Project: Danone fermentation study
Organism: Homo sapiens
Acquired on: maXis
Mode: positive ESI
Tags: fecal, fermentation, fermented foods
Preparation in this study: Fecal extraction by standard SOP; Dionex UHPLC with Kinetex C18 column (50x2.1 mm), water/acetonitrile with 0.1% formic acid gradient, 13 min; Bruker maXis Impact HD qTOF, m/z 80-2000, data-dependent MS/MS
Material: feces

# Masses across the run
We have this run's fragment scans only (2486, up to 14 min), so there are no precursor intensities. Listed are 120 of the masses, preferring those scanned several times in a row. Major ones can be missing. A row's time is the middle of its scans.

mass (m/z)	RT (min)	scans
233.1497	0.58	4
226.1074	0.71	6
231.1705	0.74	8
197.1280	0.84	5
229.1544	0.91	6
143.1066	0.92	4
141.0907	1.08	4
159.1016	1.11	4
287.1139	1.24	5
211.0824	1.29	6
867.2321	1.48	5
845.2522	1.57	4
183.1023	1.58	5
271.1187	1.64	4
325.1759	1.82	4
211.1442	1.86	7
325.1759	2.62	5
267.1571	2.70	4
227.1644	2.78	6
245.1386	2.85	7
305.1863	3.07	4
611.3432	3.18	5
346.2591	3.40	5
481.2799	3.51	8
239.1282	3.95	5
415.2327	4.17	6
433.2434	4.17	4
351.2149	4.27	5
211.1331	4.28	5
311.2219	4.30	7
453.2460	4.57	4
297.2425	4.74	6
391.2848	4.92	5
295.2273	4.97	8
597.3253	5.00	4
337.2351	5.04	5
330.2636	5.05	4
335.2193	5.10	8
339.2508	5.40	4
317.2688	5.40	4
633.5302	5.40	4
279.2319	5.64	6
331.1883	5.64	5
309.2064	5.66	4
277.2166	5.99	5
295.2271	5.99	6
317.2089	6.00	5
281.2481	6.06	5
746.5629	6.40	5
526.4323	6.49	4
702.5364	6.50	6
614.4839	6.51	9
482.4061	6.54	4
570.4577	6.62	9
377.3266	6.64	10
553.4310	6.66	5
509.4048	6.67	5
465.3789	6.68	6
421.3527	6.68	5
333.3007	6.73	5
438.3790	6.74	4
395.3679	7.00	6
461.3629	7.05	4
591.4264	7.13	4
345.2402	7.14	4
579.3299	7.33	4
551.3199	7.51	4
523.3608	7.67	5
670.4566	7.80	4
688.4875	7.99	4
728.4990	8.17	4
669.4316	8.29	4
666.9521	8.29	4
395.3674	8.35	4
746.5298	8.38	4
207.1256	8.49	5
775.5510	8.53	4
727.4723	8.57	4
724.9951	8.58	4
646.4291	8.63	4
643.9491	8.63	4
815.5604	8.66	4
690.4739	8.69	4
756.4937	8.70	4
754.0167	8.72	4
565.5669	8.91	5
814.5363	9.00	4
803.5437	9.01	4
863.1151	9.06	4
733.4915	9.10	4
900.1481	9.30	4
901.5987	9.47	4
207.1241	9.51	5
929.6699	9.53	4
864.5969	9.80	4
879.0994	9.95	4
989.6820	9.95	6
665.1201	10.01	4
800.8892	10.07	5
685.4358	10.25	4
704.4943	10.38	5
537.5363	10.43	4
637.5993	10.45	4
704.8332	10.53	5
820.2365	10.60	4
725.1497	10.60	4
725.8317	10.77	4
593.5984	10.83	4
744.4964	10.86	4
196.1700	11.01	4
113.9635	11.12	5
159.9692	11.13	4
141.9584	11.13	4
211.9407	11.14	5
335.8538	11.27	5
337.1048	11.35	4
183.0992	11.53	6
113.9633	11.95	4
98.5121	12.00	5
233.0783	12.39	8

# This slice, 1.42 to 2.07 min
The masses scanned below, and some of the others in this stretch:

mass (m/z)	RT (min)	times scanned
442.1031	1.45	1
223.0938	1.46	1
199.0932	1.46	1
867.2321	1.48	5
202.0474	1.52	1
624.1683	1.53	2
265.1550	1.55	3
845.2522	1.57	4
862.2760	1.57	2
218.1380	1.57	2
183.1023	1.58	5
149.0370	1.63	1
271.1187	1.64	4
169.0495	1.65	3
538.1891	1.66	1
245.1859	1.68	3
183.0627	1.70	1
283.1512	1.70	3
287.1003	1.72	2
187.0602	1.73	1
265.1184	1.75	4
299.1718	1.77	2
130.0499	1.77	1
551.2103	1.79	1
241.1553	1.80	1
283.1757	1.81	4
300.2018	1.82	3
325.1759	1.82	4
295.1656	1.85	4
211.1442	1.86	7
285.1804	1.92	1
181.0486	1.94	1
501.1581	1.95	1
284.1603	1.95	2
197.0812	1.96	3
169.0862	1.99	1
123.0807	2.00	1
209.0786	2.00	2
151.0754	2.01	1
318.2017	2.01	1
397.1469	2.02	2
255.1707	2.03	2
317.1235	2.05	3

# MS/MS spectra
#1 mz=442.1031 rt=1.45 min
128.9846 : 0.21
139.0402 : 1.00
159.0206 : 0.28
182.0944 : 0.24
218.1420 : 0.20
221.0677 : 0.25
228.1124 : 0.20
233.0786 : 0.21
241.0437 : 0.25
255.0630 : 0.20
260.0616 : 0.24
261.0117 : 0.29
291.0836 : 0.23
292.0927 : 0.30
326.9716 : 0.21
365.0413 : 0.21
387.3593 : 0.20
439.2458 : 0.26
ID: No annotation.

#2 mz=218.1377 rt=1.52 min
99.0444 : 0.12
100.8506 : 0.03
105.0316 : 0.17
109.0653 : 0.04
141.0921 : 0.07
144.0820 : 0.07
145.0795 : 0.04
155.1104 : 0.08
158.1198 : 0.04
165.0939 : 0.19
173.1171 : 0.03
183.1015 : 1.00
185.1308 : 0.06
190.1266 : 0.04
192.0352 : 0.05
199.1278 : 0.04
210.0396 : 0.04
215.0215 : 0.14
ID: Mass differences fit H2O + NH3 to 183.1015. Tentative composition C10H20NO4+. Confidence 0.61.

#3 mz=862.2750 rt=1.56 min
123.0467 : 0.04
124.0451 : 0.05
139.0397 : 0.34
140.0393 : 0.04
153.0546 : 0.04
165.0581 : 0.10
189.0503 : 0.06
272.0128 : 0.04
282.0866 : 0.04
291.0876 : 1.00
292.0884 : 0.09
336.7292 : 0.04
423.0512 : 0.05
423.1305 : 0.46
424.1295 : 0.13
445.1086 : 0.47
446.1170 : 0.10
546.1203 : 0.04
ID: Tentative composition C40H48NO20+. Confidence 0.59.

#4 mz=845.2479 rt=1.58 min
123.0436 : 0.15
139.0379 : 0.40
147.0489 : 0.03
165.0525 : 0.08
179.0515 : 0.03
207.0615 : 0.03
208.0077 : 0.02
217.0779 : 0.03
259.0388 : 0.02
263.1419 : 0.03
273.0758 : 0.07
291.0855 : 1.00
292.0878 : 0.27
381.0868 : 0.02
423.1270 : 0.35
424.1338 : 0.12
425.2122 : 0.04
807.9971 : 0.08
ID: Composition C40H45O20+; not identified further. Confidence 0.94. Class: Flavonoids.

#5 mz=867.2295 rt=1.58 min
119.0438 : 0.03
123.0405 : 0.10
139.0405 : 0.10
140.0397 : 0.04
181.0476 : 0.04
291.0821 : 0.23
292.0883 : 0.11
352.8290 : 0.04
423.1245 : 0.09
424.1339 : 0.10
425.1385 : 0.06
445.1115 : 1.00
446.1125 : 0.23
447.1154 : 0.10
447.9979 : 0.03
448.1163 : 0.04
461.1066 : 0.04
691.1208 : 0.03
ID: Composition C40H44NaO20+; not identified further. Confidence 0.92. Class: Flavonoids.

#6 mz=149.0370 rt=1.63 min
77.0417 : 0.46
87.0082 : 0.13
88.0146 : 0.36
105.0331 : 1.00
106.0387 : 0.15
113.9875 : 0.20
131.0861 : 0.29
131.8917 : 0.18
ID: Not annotated.

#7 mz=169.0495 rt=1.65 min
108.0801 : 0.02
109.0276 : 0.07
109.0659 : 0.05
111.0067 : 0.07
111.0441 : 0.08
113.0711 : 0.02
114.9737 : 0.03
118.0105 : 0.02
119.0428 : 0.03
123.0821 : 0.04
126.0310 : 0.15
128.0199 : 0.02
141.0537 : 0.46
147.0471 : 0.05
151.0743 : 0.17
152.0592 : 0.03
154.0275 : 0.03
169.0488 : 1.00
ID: Mass differences fit CO to 141.0537, C2H4O2 to 109.0276. C8H9O4+; most likely C8H8O4 as [M+H]+. No structure assigned. Confidence 0.88.
Structure candidates for C8H8O4 [M+H]+, most likely first: 0.08 3-methoxy-5-methylcyclohex-5-ene-1,2,4-trione, COC1C(=O)C(=O)C=C(C)C1=O | 0.08 2,6-Dimethoxyquinone, COC1=CC(=O)C=C(OC)C1=O | 0.06 4-hydroxy-5-methoxy-6-oxocyclohexa-2,4-diene-1-carbaldehyde, COC1=C(O)C=CC(C=O)C1=O | 0.03 (2-hydroxy-3-methoxyphenyl) formate, COc1cccc(OC=O)c1O | 0.75 none of these

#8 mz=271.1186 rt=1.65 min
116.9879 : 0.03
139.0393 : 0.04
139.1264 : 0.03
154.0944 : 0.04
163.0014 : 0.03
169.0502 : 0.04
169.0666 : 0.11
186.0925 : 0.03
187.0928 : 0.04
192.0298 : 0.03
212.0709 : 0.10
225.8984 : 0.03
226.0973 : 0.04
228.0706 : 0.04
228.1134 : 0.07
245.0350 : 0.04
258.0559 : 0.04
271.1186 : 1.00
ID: Mass differences fit HNCO to 228.1134, CH3NO to 226.0973. Low-mass fragments fit 139.0393 C7H7O3+.

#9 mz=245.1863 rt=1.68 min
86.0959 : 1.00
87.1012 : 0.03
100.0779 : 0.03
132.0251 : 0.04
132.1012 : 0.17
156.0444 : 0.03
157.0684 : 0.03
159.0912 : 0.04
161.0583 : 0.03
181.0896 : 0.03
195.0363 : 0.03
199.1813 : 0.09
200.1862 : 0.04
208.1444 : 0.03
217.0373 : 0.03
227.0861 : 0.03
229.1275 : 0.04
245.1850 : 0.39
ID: C12H25N2O3+; most likely C12H24N2O3 as [M+H]+. No structure assigned. A better scan would help confirm this. Confidence 0.84.
Structure candidates for C12H24N2O3 [M+H]+, most likely first: 0.09 Leucylleucine, CC(C)CC(N)C(=O)NC(CC(C)C)C(=O)O | 0.09 H-Leu-Ile-OH, CCC(C)C(NC(=O)C(N)CC(C)C)C(=O)O | 0.04 H-Ile-Leu-OH, CCC(C)C(N)C(=O)NC(CC(C)C)C(=O)O | 0.03 Isoleucylisoleucine, CCC(C)C(N)C(=O)NC(C(=O)O)C(C)CC | 0.75 none of these

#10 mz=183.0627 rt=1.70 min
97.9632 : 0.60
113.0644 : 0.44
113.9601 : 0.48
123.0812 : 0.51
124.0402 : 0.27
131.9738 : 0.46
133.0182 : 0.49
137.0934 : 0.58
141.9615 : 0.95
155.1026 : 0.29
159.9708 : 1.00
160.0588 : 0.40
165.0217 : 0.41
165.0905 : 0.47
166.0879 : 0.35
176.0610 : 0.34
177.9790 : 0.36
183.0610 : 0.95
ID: Reads as inorganic or metal-containing ion. A better scan would help confirm this. Confidence 0.78.

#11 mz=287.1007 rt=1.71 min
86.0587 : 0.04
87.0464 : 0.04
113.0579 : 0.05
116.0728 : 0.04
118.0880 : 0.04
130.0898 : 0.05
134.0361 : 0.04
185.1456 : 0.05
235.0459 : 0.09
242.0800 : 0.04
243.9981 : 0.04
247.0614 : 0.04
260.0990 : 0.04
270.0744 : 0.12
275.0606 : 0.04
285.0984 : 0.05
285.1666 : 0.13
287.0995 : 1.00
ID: Mass differences fit NH3 to 270.0744, CH3NO to 242.0800. Tentative composition C13H16N2NaO4+. A better scan would help confirm this.

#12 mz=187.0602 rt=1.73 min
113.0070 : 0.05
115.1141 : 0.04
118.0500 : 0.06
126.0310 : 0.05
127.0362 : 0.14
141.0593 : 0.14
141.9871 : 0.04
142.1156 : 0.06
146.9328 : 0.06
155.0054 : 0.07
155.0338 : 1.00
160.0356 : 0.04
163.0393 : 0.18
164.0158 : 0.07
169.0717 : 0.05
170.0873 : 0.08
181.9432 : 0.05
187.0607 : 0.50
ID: Mass differences fit CH4O to 155.0338. C8H11O5+; most likely C8H10O5 as [M+H]+. No structure assigned. Confidence 0.71.
Structure candidates for C8H10O5 [M+H]+, most likely first: 0.04 methyl 5-hydroxy-4,5-dimethyl-2-oxofuran-3-carboxylate, COC(=O)C1=C(C)C(C)(O)OC1=O | 0.04 COC1OCC(O)C2OC(=O)C=C12 | 0.03 5,6-dimethoxybenzene-1,2,4-triol, COc1c(O)cc(O)c(O)c1OC | 0.89 none of these

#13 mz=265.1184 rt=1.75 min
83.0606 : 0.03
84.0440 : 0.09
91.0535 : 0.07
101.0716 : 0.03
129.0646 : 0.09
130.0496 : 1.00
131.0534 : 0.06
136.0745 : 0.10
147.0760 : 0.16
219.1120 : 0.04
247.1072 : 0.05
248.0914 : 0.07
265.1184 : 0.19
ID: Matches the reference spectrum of Phenylacetylglutamine. Formula C13H16N2O4, ion [M+H]+, structure OC(=O)C(CCC(=N)O)N=C(O)Cc1ccccc1.

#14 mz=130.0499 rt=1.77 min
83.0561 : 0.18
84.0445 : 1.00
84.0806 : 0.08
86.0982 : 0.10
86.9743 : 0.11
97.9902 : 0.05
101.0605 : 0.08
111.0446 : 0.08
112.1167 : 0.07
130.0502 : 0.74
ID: Composition C5H8NO3+; not identified further. Possibly formed in the source. Confidence 0.95.

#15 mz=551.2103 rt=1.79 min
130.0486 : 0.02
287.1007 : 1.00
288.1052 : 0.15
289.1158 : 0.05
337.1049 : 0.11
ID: Appears at about the same time as scan 13, and the two masses fit one molecule, C13H16N2O4, as [M+H]+ there and [2M+Na]+ here. The ion is then C26H32N4NaO8+.

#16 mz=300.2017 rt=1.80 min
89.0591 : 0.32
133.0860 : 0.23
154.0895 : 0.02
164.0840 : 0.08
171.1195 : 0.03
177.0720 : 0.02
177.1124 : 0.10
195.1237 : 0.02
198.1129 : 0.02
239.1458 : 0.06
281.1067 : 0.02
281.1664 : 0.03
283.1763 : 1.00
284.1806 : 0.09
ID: Hexaethylene glycol, OCCOCCOCCOCCOCCOCCO; C12H26O7, [M+NH4]+. No standard was run. Confidence 0.92. Class: Organooxygen compounds.
Structure candidates for C12H26O7 [M+NH4]+, most likely first: 0.92 Hexaethylene glycol, OCCOCCOCCOCCOCCOCCO | 0.08 none of these

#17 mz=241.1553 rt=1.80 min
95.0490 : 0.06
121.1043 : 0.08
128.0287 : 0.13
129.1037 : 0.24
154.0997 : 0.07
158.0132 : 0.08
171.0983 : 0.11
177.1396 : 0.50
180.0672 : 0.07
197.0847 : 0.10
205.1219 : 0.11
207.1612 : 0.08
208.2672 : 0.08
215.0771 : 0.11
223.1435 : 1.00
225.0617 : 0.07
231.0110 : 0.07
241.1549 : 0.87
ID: Mass differences fit H2O to 223.1435, CH2O2 + H2O to 177.1396. Tentative composition C12H21N2O3+.

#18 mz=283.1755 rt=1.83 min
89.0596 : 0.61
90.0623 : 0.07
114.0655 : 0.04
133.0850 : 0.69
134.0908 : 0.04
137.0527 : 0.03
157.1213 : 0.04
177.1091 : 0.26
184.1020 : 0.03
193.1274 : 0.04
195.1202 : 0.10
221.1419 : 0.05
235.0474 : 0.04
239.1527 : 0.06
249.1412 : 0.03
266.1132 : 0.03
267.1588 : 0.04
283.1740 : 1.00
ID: Comes out with scan 16, and the two masses fit one molecule, C12H26O7, as [M+NH4]+ there and [M+H]+ here. [M+H]+ of C12H26O7; best candidate, uncertain: Hexaethylene glycol, OCCOCCOCCOCCOCCOCCO. A better scan would help confirm this. Confidence 0.54.
Structure candidates for C12H26O7 [M+H]+, most likely first: 0.54 Hexaethylene glycol, OCCOCCOCCOCCOCCOCCO | 0.46 none of these

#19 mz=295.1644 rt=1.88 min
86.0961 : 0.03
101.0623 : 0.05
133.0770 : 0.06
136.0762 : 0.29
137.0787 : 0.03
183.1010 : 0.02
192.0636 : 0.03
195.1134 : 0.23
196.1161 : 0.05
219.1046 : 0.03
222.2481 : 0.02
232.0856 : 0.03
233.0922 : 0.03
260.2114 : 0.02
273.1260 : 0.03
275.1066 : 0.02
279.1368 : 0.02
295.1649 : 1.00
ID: C15H23N2O4+; most likely C15H22N2O4 as [M+H]+. No structure assigned. Confidence 0.80.

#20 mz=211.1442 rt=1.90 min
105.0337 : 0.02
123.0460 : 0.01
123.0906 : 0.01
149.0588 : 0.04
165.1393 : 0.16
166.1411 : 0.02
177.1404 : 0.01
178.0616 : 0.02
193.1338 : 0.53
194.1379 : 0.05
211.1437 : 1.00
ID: C11H19N2O2+; most likely C11H18N2O2 as [M+H]+. No structure assigned. Confidence 0.93.
Structure candidates for C11H18N2O2 [M+H]+, most likely first: 0.38 8-(1H-imidazol-5-yl)octanoic acid, O=C(O)CCCCCCCc1cnc[nH]1 | 0.62 none of these

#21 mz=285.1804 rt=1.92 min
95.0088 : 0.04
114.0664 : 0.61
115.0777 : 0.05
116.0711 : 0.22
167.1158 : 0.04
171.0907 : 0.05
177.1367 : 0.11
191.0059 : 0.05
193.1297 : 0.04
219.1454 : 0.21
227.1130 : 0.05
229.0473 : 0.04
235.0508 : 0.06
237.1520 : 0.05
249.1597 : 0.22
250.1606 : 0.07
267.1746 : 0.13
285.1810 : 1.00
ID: Mass differences fit 2 H2O to 249.1597. Low-mass fragments fit 116.0711 C5H10NO2+.

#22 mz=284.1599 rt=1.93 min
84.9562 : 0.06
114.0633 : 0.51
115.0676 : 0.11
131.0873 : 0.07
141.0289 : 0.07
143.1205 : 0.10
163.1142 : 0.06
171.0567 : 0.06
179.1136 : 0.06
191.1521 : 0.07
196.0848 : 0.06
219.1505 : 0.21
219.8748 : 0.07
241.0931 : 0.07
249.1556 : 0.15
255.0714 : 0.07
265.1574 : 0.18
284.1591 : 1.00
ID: Low-mass fragments fit 141.0289 C5H5N2O3+.

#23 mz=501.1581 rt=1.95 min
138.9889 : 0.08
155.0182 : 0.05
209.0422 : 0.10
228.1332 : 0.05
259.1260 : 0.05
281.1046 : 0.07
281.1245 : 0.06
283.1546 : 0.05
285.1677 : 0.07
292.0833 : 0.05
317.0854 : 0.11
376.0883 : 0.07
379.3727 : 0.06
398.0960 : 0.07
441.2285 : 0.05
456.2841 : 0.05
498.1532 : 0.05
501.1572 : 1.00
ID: Tentative composition C20H30NaO13+. A better scan would help confirm this.

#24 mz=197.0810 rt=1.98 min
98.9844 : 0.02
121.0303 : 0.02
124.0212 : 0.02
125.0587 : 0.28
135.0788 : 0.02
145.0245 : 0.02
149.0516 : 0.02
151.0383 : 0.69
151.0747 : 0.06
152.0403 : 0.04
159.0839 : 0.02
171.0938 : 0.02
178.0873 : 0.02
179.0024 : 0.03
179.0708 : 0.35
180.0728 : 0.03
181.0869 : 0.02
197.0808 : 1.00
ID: Mass differences fit H2O to 179.0708, C2H6O to 151.0383. C10H13O4+; most likely C10H12O4 as [M+H]+. No structure assigned. A better scan would help confirm this. Confidence 0.91.
Structure candidates for C10H12O4 [M+H]+, most likely first: 0.31 beta-Hydroxypropiovanillone, COc1cc(C(=O)CCO)ccc1O | 0.07 Ethyl vanillate, CCOC(=O)c1ccc(O)c(OC)c1 | 0.03 2,4'-dihydroxy-3'-methoxypropiophenone, COc1cc(C(=O)C(C)O)ccc1O | 0.59 none of these

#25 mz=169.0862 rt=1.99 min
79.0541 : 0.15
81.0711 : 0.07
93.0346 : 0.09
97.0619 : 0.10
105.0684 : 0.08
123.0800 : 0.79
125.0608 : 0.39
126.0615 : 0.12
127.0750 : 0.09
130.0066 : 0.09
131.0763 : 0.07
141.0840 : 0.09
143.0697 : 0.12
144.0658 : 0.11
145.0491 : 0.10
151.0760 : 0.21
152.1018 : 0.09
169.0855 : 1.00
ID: Mass differences fit H2O to 151.0760, C2H2O to 127.0750, CH2O2 to 123.0800. C9H13O3+; most likely C9H12O3 as [M+H]+. No structure assigned. Confidence 0.85.
Structure candidates for C9H12O3 [M+H]+, most likely first: 0.11 3-hydroxy-1,3,4,4a,5,6-hexahydroisochromen-7-one, O=C1C=C2COC(O)CC2CC1 | 0.04 5-methyl-3-(2-methylprop-2-enoyl)oxolan-2-one, C=C(C)C(=O)C1CC(C)OC1=O | 0.85 none of these

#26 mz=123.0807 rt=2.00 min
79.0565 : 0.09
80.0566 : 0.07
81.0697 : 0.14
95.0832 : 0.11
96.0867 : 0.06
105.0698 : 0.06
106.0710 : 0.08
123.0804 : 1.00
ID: Mass differences fit H2O to 105.0698, C2H2O to 81.0697. Composition C8H11O+; not identified further. Possibly formed in the source.

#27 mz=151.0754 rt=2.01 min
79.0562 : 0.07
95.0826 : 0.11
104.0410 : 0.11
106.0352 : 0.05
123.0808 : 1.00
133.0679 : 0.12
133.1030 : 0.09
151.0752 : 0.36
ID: Comes out with scan 25, and together they fit one molecule, C9H12O3, as [M+H]+ there and [M+H-H2O]+ here. That would make the ion C9H11O2+.
Structure candidates for C9H10O2 [M+H]+, most likely first: 0.32 2-Ethyl-4-(2-furanyl)-2-propenal, CCC(C=O)=Cc1ccco1 | 0.11 bicyclo[4.1.0]hept-3-ene-1,6-dicarbaldehyde, O=CC12CC=CCC1(C=O)C2 | 0.05 3-oxotricyclo[3.3.0.02,8]octane-1-carbaldehyde, O=CC12C3CCC1C2C(=O)C3 | 0.52 none of these

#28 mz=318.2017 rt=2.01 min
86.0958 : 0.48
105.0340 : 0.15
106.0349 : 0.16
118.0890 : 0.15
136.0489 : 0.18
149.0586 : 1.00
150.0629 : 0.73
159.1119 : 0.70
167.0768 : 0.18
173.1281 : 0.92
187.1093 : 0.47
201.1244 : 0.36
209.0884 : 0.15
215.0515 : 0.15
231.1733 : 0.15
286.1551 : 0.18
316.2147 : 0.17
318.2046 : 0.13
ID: Tentative composition C14H28N3O5+. A better scan would help confirm this. Confidence 0.78.
Structure candidates for C14H27N3O5 [M+H]+, most likely first: 0.14 Ser-Val-Ile, CCC(C)C(NC(=O)C(NC(=O)C(N)CO)C(C)C)C(=O)O | 0.08 Ser-Ile-Val, CCC(C)C(NC(=O)C(N)CO)C(=O)NC(C(=O)O)C(C)C | 0.04 Ser-Leu-Val, CC(C)CC(NC(=O)C(N)CO)C(=O)NC(C(=O)O)C(C)C | 0.04 Ser-Val-Leu, CC(C)CC(NC(=O)C(NC(=O)C(N)CO)C(C)C)C(=O)O | 0.04 Leu-Ser-Val, CC(C)CC(N)C(=O)NC(CO)C(=O)NC(C(=O)O)C(C)C | 0.66 none of these

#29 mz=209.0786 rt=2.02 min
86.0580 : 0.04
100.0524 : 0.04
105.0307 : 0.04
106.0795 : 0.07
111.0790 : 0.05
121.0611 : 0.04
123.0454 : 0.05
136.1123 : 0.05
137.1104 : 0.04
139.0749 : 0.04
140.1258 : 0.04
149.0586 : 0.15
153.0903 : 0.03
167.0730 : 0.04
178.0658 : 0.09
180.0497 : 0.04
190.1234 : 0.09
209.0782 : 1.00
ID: Mass differences fit C2H4O2 to 149.0586. Tentative composition C9H14NaO4+. A better scan would help confirm this.

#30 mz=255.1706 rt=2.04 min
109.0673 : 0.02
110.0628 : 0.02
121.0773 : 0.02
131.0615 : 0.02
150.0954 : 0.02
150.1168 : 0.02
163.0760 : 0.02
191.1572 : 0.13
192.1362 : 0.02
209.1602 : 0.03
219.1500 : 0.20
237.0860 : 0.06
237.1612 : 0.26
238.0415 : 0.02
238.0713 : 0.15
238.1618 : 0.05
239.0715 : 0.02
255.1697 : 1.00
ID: Mass differences fit 2 H2O to 219.1500. Tentative composition C13H23N2O3+.

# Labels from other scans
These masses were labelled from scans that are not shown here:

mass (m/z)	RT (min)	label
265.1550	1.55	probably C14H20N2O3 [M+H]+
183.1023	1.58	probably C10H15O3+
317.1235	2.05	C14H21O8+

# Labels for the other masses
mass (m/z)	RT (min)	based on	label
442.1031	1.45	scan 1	unknown
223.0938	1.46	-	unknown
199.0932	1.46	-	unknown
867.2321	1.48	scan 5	C40H44NaO20+
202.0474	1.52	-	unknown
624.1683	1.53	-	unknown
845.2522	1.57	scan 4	C40H45O20+
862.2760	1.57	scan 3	tentatively C40H48NO20+
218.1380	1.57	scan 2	tentatively C10H20NO4+
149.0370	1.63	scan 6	unknown
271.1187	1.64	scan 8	unknown
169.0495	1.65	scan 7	probably C8H8O4 [M+H]+
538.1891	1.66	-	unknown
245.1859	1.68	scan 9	probably C12H24N2O3 [M+H]+
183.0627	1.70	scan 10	probably an inorganic or metal-containing ion
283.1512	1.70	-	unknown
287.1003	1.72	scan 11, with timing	probably [M+Na]+ of the molecule that gives 265.1184 (putatively Phenylacetylglutamine)
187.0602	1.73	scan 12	probably C8H10O5 [M+H]+
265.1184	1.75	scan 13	putatively Phenylacetylglutamine, C13H16N2O4 [M+H]+
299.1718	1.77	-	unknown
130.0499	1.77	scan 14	probably C5H8NO3+
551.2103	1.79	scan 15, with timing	probably [2M+Na]+ of the molecule that gives 265.1184 (putatively Phenylacetylglutamine)
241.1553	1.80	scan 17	tentatively C12H21N2O3+
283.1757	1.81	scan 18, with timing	probably [M+H]+ of the molecule that gives 300.2018 (Hexaethylene glycol), usually a lab contaminant
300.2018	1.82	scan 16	Hexaethylene glycol, C12H26O7 [M+NH4]+, usually a lab contaminant
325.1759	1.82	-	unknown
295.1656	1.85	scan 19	probably C15H22N2O4 [M+H]+
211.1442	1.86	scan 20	probably C11H18N2O2 [M+H]+
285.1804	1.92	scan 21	unknown
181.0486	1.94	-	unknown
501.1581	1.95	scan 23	tentatively C20H30NaO13+
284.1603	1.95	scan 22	unknown
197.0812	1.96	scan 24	probably C10H12O4 [M+H]+
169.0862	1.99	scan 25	probably C9H12O3 [M+H]+
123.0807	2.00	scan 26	probably C8H11O+
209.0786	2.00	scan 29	tentatively C9H14NaO4+
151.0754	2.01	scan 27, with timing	probably [M+H-H2O]+ of the molecule that gives 169.0862 (C9H12O3)
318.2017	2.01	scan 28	tentatively C14H28N3O5+
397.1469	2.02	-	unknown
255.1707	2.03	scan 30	tentatively C13H23N2O3+

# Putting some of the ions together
- At 1.75 min, 3 masses probably come from one molecule, putatively Phenylacetylglutamine (C13H16N2O4): 265.1184 [M+H]+, 287.1003 [M+Na]+ and 551.2103 [2M+Na]+.
- At 1.82 min, 2 masses probably come from one molecule, Hexaethylene glycol (C12H26O7), usually a lab contaminant: 300.2018 [M+NH4]+ and 283.1757 [M+H]+.
- At 1.99 min, 2 masses probably come from one molecule, C9H12O3: 169.0862 [M+H]+ and 151.0754 [M+H-H2O]+.